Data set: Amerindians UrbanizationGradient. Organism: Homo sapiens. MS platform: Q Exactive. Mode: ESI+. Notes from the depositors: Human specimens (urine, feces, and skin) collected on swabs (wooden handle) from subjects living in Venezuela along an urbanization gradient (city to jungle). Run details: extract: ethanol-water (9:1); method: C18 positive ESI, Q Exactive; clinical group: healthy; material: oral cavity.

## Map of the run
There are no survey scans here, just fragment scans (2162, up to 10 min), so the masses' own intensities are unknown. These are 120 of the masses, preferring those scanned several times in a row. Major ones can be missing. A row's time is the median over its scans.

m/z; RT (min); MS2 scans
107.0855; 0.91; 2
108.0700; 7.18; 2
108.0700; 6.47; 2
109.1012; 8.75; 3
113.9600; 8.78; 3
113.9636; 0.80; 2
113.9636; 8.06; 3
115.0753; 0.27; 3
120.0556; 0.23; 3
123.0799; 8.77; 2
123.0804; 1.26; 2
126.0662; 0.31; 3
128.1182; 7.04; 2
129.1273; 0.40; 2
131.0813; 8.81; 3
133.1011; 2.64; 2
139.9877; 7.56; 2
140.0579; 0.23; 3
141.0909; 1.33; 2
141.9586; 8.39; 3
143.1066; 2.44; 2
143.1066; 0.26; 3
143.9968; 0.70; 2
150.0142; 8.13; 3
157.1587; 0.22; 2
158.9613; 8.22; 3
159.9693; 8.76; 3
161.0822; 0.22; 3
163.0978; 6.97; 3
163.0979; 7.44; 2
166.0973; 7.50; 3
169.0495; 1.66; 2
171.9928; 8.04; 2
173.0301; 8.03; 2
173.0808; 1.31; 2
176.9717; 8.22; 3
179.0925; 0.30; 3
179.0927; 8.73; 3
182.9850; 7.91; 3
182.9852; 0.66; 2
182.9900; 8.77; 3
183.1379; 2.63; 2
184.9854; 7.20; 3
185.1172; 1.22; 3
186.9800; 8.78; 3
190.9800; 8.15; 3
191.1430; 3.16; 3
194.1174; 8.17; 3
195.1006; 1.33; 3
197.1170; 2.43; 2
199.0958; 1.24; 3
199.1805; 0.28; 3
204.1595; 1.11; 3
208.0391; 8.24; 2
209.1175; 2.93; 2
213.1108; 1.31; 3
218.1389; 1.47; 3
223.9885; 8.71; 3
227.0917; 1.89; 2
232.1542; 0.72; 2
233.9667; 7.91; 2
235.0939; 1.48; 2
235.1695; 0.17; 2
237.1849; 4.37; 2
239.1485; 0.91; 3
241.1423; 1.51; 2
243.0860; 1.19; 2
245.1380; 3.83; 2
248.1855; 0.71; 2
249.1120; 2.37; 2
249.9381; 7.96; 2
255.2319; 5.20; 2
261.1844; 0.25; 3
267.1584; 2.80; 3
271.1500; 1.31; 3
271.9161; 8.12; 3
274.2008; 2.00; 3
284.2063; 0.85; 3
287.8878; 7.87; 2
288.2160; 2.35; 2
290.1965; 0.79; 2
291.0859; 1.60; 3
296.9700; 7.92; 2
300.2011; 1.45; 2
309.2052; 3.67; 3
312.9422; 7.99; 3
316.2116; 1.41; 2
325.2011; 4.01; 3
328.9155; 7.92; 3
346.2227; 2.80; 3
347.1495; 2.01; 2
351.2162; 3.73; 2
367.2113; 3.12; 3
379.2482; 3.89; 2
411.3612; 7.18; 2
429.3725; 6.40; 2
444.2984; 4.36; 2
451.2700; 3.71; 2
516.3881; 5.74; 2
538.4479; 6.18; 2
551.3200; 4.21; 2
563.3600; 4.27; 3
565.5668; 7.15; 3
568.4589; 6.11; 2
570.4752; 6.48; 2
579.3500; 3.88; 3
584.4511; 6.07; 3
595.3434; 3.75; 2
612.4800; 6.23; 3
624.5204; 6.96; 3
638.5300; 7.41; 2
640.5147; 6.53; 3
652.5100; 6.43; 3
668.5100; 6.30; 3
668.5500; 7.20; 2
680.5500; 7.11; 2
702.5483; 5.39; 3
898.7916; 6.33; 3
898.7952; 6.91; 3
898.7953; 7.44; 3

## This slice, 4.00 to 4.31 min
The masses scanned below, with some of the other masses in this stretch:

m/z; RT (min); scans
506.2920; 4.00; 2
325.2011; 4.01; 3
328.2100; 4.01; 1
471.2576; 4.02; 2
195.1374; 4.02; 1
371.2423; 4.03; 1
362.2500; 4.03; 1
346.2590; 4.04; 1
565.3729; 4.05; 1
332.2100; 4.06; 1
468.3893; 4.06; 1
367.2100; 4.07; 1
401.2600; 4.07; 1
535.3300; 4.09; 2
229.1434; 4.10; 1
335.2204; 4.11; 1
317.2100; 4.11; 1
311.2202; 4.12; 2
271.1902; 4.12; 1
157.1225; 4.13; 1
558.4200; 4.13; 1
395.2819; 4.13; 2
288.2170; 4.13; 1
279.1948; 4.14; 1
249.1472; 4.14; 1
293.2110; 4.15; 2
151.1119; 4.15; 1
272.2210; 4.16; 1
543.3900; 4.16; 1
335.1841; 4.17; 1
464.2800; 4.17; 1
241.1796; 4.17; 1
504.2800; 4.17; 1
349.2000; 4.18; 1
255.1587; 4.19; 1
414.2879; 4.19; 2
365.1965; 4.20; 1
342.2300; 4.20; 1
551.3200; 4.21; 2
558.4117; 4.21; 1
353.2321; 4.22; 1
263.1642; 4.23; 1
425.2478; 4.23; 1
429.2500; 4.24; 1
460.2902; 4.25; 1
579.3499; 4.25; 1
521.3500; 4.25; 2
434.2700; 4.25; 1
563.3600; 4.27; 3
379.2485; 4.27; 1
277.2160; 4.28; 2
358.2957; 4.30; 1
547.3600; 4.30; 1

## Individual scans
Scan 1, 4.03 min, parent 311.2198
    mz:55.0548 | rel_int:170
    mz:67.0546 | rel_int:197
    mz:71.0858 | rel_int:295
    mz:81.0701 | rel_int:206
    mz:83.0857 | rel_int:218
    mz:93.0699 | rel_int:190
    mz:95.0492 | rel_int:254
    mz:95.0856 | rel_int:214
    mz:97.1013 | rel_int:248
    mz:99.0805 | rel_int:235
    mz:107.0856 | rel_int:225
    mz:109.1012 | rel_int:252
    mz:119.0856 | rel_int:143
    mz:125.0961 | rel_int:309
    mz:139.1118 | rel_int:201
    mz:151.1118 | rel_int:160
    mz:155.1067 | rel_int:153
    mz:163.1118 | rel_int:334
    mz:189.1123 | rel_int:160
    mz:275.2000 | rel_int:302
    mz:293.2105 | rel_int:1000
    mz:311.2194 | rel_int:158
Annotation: Ion formula C18H31O4+; adduct and structure open. Estimated probability 1.00.
Peak assignments:
311.2194: precursor
293.2105: C18H29O3+ (loss of H2O)
275.2000: C18H27O2+ (loss of 2 H2O)
189.1123: C9H17O4+
163.1118: C11H15O+
155.1067: C9H15O2+
151.1118: C10H15O+
139.1118: C9H15O+
119.0856: C9H11+
109.1012: C8H13+
107.0856: C8H11+
99.0805: C6H11O+
97.1013: C7H13+
95.0856: C7H11+
95.0492: C6H7O+
93.0699: C7H9+
83.0857: C6H11+
81.0701: C6H9+
71.0858: C5H11+
67.0546: C5H7+
55.0548: C4H7+

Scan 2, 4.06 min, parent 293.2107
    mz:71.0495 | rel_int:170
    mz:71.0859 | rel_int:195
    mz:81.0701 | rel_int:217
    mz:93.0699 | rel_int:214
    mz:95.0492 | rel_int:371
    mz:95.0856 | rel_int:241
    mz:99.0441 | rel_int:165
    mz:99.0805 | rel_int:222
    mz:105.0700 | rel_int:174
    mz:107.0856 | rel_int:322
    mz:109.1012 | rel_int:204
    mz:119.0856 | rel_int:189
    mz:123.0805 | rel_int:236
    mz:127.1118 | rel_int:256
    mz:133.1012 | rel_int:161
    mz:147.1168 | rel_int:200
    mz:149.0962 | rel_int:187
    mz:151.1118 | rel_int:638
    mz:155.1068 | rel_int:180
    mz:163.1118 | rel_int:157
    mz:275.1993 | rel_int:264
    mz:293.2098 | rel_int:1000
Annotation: Ion formula C18H29O3+; adduct and structure open. Estimated probability 1.00.
Peak assignments:
293.2098: precursor
275.1993: C18H27O2+ (loss of H2O)
163.1118: C11H15O+
155.1068: C9H15O2+
151.1118: C10H15O+
149.0962: C10H13O+
147.1168: C11H15+
127.1118: C8H15O+
119.0856: C9H11+
109.1012: C8H13+
107.0856: C8H11+
105.0700: C8H9+
99.0805: C6H11O+
99.0441: C5H7O2+
95.0856: C7H11+
95.0492: C6H7O+
93.0699: C7H9+
81.0701: C6H9+
71.0859: C5H11+
71.0495: C4H7O+

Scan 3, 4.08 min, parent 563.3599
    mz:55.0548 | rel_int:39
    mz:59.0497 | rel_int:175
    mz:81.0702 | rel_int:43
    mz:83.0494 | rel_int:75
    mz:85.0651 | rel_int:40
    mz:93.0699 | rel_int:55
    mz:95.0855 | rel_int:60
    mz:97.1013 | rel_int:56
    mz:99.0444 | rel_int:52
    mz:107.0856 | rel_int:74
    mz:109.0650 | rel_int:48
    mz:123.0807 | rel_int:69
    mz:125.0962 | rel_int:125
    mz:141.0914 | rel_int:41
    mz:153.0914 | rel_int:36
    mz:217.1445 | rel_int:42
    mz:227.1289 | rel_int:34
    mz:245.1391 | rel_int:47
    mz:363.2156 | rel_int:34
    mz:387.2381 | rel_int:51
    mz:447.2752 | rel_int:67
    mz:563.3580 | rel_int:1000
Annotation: By mass alone: 141.0914 C8H13O2+, 109.0650 C7H9O+, 107.0856 C8H11+, 99.0444 C5H7O2+, 97.1013 C7H13+, 95.0855 C7H11+, 93.0699 C7H9+, 85.0651 C5H9O+, 83.0494 C5H7O+, 81.0702 C6H9+, 59.0497 C3H7O+, 55.0548 C4H7+. Formula candidates: C32H51O8+ 0.29. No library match.

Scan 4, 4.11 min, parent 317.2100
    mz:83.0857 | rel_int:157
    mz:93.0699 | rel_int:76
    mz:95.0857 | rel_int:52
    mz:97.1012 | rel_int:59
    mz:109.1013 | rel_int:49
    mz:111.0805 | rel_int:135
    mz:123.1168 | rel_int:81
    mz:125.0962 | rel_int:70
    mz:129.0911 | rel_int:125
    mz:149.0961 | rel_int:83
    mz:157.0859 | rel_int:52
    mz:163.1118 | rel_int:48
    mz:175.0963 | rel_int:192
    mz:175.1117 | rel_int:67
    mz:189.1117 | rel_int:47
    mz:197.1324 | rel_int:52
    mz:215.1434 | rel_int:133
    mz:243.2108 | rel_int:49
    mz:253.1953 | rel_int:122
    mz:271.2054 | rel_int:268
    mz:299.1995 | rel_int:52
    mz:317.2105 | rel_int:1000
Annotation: Tentative composition C20H29O3+. Estimated probability 0.80.
Peak assignments:
317.2105: precursor
299.1995: C20H27O2+ (loss of H2O)
271.2054: C19H27O+ (loss of CH2O2)
253.1953: C19H25+ (loss of CH2O2 + H2O)
243.2108: C18H27+ (loss of C2H2O3)
215.1434: C15H19O+
197.1324: C15H17+
175.1117: C12H15O+
163.1118: C11H15O+
157.0859: C8H13O3+
149.0961: C10H13O+
129.0911: C7H13O2+
123.1168: C9H15+
111.0805: C7H11O+
109.1013: C8H13+
97.1012: C7H13+
95.0857: C7H11+
93.0699: C7H9+
83.0857: C6H11+

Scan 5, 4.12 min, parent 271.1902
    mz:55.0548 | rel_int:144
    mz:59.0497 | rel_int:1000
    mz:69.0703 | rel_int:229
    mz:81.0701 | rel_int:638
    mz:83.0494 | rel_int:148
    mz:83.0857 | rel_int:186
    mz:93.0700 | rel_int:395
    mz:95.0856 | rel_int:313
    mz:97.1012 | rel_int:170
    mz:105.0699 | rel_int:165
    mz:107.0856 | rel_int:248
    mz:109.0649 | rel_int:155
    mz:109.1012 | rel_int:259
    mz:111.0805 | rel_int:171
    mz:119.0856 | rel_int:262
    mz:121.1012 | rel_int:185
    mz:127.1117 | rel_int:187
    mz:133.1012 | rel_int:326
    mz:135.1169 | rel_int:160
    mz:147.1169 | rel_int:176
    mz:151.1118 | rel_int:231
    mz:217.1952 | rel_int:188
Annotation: Ion C15H27O4+, likely [M+H]+ of C15H26O4; structure open. Estimated probability 0.91.
Peak assignments:
151.1118: C10H15O+
147.1169: C11H15+
135.1169: C10H15+
127.1117: C8H15O+
119.0856: C9H11+
111.0805: C7H11O+
109.1012: C8H13+
109.0649: C7H9O+
107.0856: C8H11+
105.0699: C8H9+
97.1012: C7H13+
95.0856: C7H11+
93.0700: C7H9+
83.0857: C6H11+
83.0494: C5H7O+
81.0701: C6H9+
69.0703: C5H9+
59.0497: C3H7O+
55.0548: C4H7+

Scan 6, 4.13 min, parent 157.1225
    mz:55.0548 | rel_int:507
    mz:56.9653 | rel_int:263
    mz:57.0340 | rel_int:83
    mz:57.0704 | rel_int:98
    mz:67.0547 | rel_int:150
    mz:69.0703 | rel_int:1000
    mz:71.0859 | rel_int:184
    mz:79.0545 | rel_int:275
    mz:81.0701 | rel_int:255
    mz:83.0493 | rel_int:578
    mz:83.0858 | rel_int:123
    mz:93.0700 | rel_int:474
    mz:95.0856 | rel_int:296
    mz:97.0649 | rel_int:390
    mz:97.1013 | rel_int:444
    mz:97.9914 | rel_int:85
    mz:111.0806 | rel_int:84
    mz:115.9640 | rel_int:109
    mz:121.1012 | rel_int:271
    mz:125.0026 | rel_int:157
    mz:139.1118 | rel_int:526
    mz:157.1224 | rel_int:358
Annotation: Ion C9H17O2+, likely [M+H]+ of C9H16O2; structure open. Estimated probability 0.93. Likely class: Lactones.
Peak assignments:
157.1224: precursor
139.1118: C9H15O+ (loss of H2O)
111.0806: C7H11O+ (loss of C2H6O)
97.1013: C7H13+ (loss of C2H4O2)
97.0649: C6H9O+ (loss of C3H8O)
95.0856: C7H11+ (loss of C2H6O2)
93.0700: C7H9+
83.0858: C6H11+ (loss of C3H6O2)
83.0493: C5H7O+ (loss of C4H10O)
81.0701: C6H9+ (loss of C3H8O2)
79.0545: C6H7+
71.0859: C5H11+ (loss of C4H6O2)
69.0703: C5H9+ (loss of C4H8O2)
67.0547: C5H7+ (loss of C4H10O2)
57.0704: C4H9+
57.0340: C3H5O+
55.0548: C4H7+
Structure candidates for C9H16O2 [M+H]+, most likely first:
Hept-trans-2-en-1-yl acetate, CCCCC=CCOC(C)=O: 0.07
hex-2-en-1-yl propanoate, CCCC=CCOC(=O)CC: 0.06
Delta-nonalactone, CCCCC1CCCC(=O)O1: 0.04
Allyl hexanoate, C=CCOC(=O)CCCCC: 0.03
not listed: 0.80

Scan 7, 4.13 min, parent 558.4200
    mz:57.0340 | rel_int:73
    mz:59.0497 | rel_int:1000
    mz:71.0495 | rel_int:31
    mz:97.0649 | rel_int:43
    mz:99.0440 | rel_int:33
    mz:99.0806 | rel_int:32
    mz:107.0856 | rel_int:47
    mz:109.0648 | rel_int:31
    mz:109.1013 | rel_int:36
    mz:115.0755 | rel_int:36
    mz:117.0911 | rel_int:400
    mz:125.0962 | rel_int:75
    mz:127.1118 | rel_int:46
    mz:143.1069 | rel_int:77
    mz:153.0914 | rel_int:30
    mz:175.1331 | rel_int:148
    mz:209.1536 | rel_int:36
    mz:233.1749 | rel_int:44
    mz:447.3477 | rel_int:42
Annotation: [M+NH4]+ of C27H56O10: PPG (9), CC(O)COC(C)COC(C)COC(C)COC(C)COC(C)COC(C)COC(C)COC(C)CO. Estimated probability 0.91. Likely class: Organooxygen compounds.
Peak assignments:
233.1749: C12H25O4+
175.1331: C9H19O3+
143.1069: C8H15O2+
127.1118: C8H15O+
117.0911: C6H13O2+
107.0856: C8H11+
97.0649: C6H9O+
59.0497: C3H7O+
57.0340: C3H5O+
Structure candidates for C27H56O10 [M+NH4]+, most likely first:
PPG (9), CC(O)COC(C)COC(C)COC(C)COC(C)COC(C)COC(C)COC(C)COC(C)CO: 0.91
not listed: 0.09

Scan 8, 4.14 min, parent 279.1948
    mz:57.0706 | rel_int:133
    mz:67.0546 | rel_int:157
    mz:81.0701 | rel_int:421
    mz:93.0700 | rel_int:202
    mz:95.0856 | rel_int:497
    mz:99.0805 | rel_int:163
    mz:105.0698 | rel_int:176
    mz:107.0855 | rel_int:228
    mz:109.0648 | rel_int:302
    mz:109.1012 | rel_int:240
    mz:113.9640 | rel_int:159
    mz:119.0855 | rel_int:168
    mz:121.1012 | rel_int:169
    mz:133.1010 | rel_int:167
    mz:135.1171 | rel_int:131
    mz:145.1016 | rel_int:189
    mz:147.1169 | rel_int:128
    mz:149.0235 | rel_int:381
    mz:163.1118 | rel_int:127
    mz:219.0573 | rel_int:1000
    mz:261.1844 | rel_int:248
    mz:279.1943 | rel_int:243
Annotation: Ion C17H27O3+, likely [M+H]+ of C17H26O3; structure open. Estimated probability 0.72.
Peak assignments:
279.1943: precursor
261.1844: C17H25O2+ (loss of H2O)
163.1118: C11H15O+
147.1169: C11H15+
145.1016: C11H13+
135.1171: C10H15+
119.0855: C9H11+
109.1012: C8H13+
109.0648: C7H9O+
107.0855: C8H11+
105.0698: C8H9+
99.0805: C6H11O+
95.0856: C7H11+
93.0700: C7H9+
81.0701: C6H9+
67.0546: C5H7+
57.0706: C4H9+

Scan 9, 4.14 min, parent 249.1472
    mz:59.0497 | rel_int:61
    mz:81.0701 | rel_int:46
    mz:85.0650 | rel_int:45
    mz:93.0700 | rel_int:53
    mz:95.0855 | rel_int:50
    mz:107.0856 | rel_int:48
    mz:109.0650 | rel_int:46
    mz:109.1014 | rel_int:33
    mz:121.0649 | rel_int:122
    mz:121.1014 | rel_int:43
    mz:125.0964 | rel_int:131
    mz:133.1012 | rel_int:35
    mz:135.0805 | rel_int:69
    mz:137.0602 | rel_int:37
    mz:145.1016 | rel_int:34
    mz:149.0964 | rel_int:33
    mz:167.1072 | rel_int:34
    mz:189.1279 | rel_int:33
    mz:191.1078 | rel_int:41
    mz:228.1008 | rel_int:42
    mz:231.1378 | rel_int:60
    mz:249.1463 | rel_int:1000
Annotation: Precursor loses H2O to 231.1378. Formula candidates: C15H21O3+ 0.83. Under C15H21O3+: assigned product ions: 231.1378 C15H19O2+, 191.1078 C12H15O2+, 189.1279 C13H17O+, 167.1072 C10H15O2+, 149.0964 C10H13O+, 145.1016 C11H13+, 137.0602 C8H9O2+, 121.0649 C8H9O+, 109.1014 C8H13+, 109.0650 C7H9O+, 107.0856 C8H11+, 95.0855 C7H11+, 93.0700 C7H9+, 85.0650 C5H9O+, 81.0701 C6H9+, 59.0497 C3H7O+. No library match. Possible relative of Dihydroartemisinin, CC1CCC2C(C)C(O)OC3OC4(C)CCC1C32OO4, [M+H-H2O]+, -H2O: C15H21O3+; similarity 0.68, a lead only.

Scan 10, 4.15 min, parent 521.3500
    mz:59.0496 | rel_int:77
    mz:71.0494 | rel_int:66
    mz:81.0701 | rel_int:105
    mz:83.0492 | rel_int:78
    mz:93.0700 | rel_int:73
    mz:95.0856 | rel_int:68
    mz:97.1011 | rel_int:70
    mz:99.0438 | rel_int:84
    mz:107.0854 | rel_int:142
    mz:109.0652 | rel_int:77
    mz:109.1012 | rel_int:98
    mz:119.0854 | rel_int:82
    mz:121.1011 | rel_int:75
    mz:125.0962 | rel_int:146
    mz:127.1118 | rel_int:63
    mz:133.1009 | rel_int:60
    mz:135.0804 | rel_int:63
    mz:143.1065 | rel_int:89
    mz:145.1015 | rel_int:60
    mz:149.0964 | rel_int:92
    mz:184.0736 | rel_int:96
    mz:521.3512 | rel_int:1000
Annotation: Formula candidates: C30H49O7+ 0.56; C27H53O7S+ 0.30; C29H50N2O4P+ 0.10. The first would be C30H48O7 as [M+H]+. Under C30H49O7+: assigned ions: 149.0964 C10H13O+, 145.1015 C11H13+, 143.1065 C8H15O2+, 127.1118 C8H15O+, 119.0854 C9H11+, 109.1012 C8H13+, 109.0652 C7H9O+, 107.0854 C8H11+, 99.0438 C5H7O2+, 97.1011 C7H13+, 95.0856 C7H11+, 93.0700 C7H9+, 83.0492 C5H7O+, 81.0701 C6H9+, 71.0494 C4H7O+, 59.0496 C3H7O+. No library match.

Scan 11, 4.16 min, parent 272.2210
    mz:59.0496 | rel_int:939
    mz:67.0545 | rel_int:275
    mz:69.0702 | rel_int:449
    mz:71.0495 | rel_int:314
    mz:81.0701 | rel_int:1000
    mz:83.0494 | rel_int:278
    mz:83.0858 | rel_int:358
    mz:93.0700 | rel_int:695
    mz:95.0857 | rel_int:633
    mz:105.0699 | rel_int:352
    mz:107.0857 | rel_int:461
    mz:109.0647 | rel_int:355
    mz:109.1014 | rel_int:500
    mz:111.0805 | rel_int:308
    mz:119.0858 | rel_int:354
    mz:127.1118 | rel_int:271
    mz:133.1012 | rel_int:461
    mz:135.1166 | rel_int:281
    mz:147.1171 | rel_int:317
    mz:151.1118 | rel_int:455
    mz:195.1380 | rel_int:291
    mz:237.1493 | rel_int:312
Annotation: Ion C15H30NO3+, likely [M+NH4]+ of C15H26O3; structure open. Estimated probability 0.80.
Peak assignments:
195.1380: C12H19O2+
147.1171: C11H15+
135.1166: C10H15+
127.1118: C8H15O+
119.0858: C9H11+
111.0805: C7H11O+
109.1014: C8H13+
109.0647: C7H9O+
107.0857: C8H11+
105.0699: C8H9+
95.0857: C7H11+
93.0700: C7H9+
83.0858: C6H11+
83.0494: C5H7O+
81.0701: C6H9+
71.0495: C4H7O+
69.0702: C5H9+
67.0545: C5H7+
59.0496: C3H7O+

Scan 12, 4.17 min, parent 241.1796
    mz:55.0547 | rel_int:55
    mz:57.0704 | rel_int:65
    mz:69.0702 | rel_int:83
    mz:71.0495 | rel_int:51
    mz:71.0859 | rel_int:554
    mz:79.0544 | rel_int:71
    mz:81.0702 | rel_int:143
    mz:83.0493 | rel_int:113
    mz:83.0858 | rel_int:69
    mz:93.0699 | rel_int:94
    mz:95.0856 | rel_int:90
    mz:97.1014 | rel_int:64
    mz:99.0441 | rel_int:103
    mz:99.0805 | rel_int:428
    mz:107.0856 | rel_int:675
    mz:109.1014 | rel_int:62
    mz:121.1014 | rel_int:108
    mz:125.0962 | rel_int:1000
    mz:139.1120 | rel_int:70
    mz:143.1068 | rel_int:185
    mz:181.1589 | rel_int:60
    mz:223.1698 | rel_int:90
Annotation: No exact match. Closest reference: FA 18:3;O ([M+H]+ 295.2268), shifted by -54.0470 (-C4H6). So [M+H]+ of C14H24O3. The scaffold is a hypothesis.
Peak assignments:
223.1698: C14H23O2+ (loss of H2O)
109.1014: C8H13+
107.0856: C8H11+
99.0805: C6H11O+
97.1014: C7H13+
95.0856: C7H11+
93.0699: C7H9+
83.0858: C6H11+
83.0493: C5H7O+
81.0702: C6H9+
79.0544: C6H7+
71.0859: C5H11+
69.0702: C5H9+
55.0547: C4H7+

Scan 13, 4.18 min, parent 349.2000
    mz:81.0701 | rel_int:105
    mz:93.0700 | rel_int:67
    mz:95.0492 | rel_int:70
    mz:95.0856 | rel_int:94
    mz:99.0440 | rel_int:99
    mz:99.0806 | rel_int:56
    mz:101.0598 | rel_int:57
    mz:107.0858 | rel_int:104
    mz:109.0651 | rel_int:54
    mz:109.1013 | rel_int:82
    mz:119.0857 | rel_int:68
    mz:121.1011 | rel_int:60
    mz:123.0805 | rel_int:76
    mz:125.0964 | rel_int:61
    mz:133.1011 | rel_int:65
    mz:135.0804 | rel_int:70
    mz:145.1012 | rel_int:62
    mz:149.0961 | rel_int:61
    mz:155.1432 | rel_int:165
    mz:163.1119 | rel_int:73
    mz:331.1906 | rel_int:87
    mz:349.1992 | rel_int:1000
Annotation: Ion formula C20H29O5+; adduct and structure open. Estimated probability 0.98.
Peak assignments:
349.1992: precursor
331.1906: C20H27O4+ (loss of H2O)
163.1119: C11H15O+
155.1432: C10H19O+
149.0961: C10H13O+
145.1012: C11H13+
119.0857: C9H11+
109.1013: C8H13+
109.0651: C7H9O+
107.0858: C8H11+
101.0598: C5H9O2+
99.0806: C6H11O+
99.0440: C5H7O2+
95.0856: C7H11+
95.0492: C6H7O+
93.0700: C7H9+
81.0701: C6H9+

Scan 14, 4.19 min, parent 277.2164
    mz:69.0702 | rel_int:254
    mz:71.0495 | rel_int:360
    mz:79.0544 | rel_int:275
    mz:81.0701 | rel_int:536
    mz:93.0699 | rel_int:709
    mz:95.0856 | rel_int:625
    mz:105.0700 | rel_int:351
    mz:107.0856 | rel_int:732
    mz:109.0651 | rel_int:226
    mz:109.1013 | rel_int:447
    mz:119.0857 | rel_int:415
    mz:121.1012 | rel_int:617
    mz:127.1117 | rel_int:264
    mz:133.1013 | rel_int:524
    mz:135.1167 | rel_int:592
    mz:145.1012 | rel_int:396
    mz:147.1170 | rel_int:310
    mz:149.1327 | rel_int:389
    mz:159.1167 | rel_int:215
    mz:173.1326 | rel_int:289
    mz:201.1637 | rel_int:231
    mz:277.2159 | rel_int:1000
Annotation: Ion formula C18H29O2+; adduct and structure open. Estimated probability 1.00.
Peak assignments:
277.2159: precursor
201.1637: C15H21+ (loss of C3H8O2)
173.1326: C13H17+
159.1167: C12H15+
149.1327: C11H17+
147.1170: C11H15+
145.1012: C11H13+
135.1167: C10H15+
127.1117: C8H15O+
119.0857: C9H11+
109.1013: C8H13+
109.0651: C7H9O+
107.0856: C8H11+
105.0700: C8H9+
95.0856: C7H11+
93.0699: C7H9+
81.0701: C6H9+
79.0544: C6H7+
71.0495: C4H7O+
69.0702: C5H9+

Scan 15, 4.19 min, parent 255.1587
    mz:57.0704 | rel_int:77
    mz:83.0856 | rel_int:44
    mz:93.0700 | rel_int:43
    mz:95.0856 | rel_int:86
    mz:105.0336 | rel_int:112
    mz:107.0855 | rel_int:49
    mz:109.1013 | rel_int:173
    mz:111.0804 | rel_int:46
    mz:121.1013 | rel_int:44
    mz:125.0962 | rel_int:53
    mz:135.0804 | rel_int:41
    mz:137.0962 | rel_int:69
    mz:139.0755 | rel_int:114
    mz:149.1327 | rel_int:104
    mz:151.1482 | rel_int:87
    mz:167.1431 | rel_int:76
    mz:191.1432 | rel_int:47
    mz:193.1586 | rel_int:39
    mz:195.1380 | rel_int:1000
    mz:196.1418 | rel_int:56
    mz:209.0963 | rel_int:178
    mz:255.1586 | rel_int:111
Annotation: Ion formula C14H23O4+; adduct and structure open. Estimated probability 0.99.
Peak assignments:
255.1586: precursor
195.1380: C12H19O2+ (loss of C2H4O2)
191.1432: C13H19O+ (loss of CH2O2 + H2O)
167.1431: C11H19O+ (loss of C3H4O3)
151.1482: C11H19+
149.1327: C11H17+
139.0755: C8H11O2+
137.0962: C9H13O+
111.0804: C7H11O+
109.1013: C8H13+
107.0855: C8H11+
105.0336: C7H5O+
95.0856: C7H11+
93.0700: C7H9+
83.0856: C6H11+
57.0704: C4H9+

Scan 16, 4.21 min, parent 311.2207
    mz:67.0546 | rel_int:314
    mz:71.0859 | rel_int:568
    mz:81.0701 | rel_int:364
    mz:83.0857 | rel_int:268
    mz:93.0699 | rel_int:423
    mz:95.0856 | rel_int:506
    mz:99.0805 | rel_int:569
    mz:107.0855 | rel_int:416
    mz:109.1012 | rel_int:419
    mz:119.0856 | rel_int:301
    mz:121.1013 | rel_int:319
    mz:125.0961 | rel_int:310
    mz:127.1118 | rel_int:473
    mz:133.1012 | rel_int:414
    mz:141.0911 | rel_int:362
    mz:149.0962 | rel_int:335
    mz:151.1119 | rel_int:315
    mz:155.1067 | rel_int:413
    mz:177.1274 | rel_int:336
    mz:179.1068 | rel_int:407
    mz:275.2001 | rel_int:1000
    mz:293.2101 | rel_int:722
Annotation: Ion formula C18H31O4+; adduct and structure open. Estimated probability 1.00.
Peak assignments:
293.2101: C18H29O3+ (loss of H2O)
275.2001: C18H27O2+ (loss of 2 H2O)
179.1068: C11H15O2+
177.1274: C12H17O+
155.1067: C9H15O2+
151.1119: C10H15O+
149.0962: C10H13O+
141.0911: C8H13O2+
127.1118: C8H15O+
119.0856: C9H11+
109.1012: C8H13+
107.0855: C8H11+
99.0805: C6H11O+
95.0856: C7H11+
93.0699: C7H9+
83.0857: C6H11+
81.0701: C6H9+
71.0859: C5H11+
67.0546: C5H7+

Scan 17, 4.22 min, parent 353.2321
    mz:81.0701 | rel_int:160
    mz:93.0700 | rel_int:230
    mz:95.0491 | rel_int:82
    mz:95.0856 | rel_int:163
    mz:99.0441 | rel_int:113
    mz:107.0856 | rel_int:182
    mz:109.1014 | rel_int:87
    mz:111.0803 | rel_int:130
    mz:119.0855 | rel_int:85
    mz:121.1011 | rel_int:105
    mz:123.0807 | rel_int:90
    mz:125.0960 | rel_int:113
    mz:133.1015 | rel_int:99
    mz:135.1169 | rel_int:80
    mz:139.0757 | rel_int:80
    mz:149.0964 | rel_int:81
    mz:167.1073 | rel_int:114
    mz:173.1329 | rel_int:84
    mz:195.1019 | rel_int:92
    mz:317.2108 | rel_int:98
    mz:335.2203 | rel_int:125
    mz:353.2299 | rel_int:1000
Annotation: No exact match. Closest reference: FA 18:2;O3 ([M+H-H2O]+ 311.2217), shifted by +42.0106 (+C2H2O). Ion formula C20H33O5+. The formula is firmer than the structure.
Peak assignments:
353.2299: precursor
335.2203: C20H31O4+ (loss of H2O)
317.2108: C20H29O3+ (loss of 2 H2O)
173.1329: C13H17+
167.1073: C10H15O2+
149.0964: C10H13O+
139.0757: C8H11O2+
135.1169: C10H15+
119.0855: C9H11+
111.0803: C7H11O+
109.1014: C8H13+
107.0856: C8H11+
95.0856: C7H11+
95.0491: C6H7O+
93.0700: C7H9+
81.0701: C6H9+

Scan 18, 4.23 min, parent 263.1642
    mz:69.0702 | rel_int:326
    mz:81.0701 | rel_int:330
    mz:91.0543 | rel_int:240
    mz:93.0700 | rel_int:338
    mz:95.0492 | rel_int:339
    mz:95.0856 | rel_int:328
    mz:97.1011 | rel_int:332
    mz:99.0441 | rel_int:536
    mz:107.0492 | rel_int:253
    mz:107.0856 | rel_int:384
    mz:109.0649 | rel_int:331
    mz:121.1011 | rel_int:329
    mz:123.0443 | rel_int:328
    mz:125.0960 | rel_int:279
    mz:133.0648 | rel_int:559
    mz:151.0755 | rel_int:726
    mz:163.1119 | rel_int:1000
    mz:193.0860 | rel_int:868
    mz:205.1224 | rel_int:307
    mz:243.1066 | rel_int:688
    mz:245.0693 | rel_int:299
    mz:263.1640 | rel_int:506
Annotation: Ion formula C16H23O3+; adduct and structure open. Estimated probability 1.00.
Peak assignments:
263.1640: precursor
205.1224: C13H17O2+ (loss of C3H6O)
193.0860: C11H13O3+ (loss of C5H10)
163.1119: C11H15O+
151.0755: C9H11O2+
133.0648: C9H9O+
123.0443: C7H7O2+
109.0649: C7H9O+
107.0856: C8H11+
107.0492: C7H7O+
99.0441: C5H7O2+
97.1011: C7H13+
95.0856: C7H11+
95.0492: C6H7O+
93.0700: C7H9+
91.0543: C7H7+
81.0701: C6H9+
69.0702: C5H9+

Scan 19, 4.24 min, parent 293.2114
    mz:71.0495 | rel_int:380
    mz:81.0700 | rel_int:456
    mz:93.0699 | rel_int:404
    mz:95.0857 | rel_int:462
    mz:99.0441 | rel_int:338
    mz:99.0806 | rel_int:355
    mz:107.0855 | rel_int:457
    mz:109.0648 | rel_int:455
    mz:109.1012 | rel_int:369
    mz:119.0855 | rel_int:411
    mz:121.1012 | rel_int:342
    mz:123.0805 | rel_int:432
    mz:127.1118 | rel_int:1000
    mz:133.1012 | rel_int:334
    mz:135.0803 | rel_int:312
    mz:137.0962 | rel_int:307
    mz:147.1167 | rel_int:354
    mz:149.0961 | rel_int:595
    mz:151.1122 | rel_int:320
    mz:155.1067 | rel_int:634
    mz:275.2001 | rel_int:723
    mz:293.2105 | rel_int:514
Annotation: Ion formula C18H29O3+; adduct and structure open. Estimated probability 1.00. Likely class: Fatty Acyls.
Peak assignments:
293.2105: precursor
275.2001: C18H27O2+ (loss of H2O)
155.1067: C9H15O2+
151.1122: C10H15O+
149.0961: C10H13O+
147.1167: C11H15+
137.0962: C9H13O+
127.1118: C8H15O+
119.0855: C9H11+
109.1012: C8H13+
109.0648: C7H9O+
107.0855: C8H11+
99.0806: C6H11O+
99.0441: C5H7O2+
95.0857: C7H11+
93.0699: C7H9+
81.0700: C6H9+
71.0495: C4H7O+

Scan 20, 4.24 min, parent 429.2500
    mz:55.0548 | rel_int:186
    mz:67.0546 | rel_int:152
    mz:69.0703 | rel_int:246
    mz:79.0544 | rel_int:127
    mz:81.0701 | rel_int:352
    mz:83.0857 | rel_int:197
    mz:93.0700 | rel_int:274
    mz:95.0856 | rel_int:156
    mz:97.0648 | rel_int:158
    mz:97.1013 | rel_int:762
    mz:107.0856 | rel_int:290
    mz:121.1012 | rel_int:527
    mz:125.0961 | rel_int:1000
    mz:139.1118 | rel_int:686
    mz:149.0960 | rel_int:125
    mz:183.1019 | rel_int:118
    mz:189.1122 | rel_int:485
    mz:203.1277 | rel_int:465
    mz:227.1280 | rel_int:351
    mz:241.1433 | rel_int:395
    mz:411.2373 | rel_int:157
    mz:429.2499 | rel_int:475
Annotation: Ion formula C22H37O8+; adduct and structure open. Estimated probability 0.98.
Peak assignments:
429.2499: precursor
411.2373: C22H35O7+ (loss of H2O)
241.1433: C13H21O4+
227.1280: C12H19O4+
203.1277: C10H19O4+
189.1122: C9H17O4+
183.1019: C10H15O3+
149.0960: C10H13O+
139.1118: C9H15O+
107.0856: C8H11+
97.1013: C7H13+
97.0648: C6H9O+
95.0856: C7H11+
93.0700: C7H9+
83.0857: C6H11+
81.0701: C6H9+
79.0544: C6H7+
69.0703: C5H9+
67.0546: C5H7+
55.0548: C4H7+

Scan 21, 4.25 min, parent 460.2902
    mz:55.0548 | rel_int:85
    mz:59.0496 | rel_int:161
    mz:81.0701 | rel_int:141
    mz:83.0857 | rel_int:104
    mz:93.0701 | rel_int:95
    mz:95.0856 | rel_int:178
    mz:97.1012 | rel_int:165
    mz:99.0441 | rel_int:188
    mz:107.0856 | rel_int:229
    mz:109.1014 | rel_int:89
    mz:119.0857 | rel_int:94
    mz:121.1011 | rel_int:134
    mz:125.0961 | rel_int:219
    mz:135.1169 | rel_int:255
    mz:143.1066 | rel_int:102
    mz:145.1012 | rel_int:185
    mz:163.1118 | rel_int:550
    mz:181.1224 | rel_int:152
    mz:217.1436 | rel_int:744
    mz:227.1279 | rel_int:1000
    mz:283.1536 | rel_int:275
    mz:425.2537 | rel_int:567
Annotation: Ion C23H42NO8+, likely [M+NH4]+ of C23H38O8; structure open. Estimated probability 0.99.
Peak assignments:
425.2537: C23H37O7+ (loss of H2O + NH3)
283.1536: C15H23O5+
227.1279: C12H19O4+
217.1436: C11H21O4+
181.1224: C11H17O2+
163.1118: C11H15O+
145.1012: C11H13+
143.1066: C8H15O2+
135.1169: C10H15+
119.0857: C9H11+
109.1014: C8H13+
107.0856: C8H11+
99.0441: C5H7O2+
97.1012: C7H13+
95.0856: C7H11+
93.0701: C7H9+
83.0857: C6H11+
81.0701: C6H9+
59.0496: C3H7O+
55.0548: C4H7+

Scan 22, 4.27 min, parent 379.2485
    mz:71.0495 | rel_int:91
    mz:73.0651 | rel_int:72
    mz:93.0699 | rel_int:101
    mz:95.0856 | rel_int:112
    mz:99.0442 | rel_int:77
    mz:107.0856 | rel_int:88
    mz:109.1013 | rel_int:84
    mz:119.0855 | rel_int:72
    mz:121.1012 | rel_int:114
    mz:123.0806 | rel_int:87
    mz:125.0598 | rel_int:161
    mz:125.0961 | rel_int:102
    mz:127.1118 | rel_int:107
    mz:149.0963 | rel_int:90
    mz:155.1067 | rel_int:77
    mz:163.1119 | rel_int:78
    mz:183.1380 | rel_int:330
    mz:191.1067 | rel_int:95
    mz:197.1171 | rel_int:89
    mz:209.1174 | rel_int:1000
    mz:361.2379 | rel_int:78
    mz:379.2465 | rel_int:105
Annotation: Ion formula C22H35O5+; adduct and structure open. Estimated probability 1.00.
Peak assignments:
379.2465: precursor
361.2379: C22H33O4+ (loss of H2O)
209.1174: C12H17O3+
197.1171: C11H17O3+
191.1067: C12H15O2+
183.1380: C11H19O2+
163.1119: C11H15O+
155.1067: C9H15O2+
149.0963: C10H13O+
127.1118: C8H15O+
125.0598: C7H9O2+
119.0855: C9H11+
109.1013: C8H13+
107.0856: C8H11+
99.0442: C5H7O2+
95.0856: C7H11+
93.0699: C7H9+
73.0651: C4H9O+
71.0495: C4H7O+

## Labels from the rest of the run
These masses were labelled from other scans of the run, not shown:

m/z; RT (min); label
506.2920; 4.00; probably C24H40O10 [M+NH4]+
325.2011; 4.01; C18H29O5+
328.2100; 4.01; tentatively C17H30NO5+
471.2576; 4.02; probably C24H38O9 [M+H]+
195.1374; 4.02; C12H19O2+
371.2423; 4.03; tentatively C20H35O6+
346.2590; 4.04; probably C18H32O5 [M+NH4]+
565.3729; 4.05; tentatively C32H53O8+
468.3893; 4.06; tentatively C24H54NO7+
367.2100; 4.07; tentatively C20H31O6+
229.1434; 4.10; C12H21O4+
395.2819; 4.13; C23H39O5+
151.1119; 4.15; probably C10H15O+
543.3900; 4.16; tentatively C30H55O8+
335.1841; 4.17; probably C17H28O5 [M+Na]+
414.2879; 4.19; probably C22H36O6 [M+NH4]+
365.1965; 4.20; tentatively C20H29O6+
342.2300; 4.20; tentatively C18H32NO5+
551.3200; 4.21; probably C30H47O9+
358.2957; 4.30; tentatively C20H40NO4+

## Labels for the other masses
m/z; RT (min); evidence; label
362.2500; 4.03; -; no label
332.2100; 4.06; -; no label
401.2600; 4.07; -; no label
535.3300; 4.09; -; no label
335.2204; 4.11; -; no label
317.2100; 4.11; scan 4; tentatively C20H29O3+
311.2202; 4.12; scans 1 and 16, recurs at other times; C18H31O4+ (perhaps background, or a peak's tail)
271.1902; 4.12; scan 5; probably C15H26O4 [M+H]+
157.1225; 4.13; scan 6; probably C9H16O2 [M+H]+
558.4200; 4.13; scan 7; PPG (9), C27H56O10 [M+NH4]+, usually a lab contaminant
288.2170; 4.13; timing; probably [M+NH4]+ of the molecule that gives 271.1902 (C15H26O4)
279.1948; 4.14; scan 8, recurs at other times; probably C17H26O3 [M+H]+ (perhaps background, or a peak's tail)
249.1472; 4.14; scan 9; no label
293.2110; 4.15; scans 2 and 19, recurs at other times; C18H29O3+ (perhaps background, or a peak's tail)
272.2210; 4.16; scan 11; probably C15H26O3 [M+NH4]+
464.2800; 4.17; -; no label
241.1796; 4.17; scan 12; probably C14H24O3 [M+H]+
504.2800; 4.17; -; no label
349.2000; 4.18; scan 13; C20H29O5+
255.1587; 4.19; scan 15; C14H23O4+
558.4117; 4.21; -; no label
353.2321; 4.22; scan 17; C20H33O5+
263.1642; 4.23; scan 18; C16H23O3+
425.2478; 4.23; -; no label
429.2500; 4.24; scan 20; C22H37O8+
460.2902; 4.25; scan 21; probably C23H38O8 [M+NH4]+
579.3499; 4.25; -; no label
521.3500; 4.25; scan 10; no label
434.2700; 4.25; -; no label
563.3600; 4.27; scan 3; no label
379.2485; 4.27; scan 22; C22H35O5+
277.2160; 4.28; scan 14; C18H29O2+
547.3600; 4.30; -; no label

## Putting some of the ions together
- At 4.12 min, 2 masses probably come from one molecule, C15H26O4: 271.1902 [M+H]+ and 288.2170 [M+NH4]+.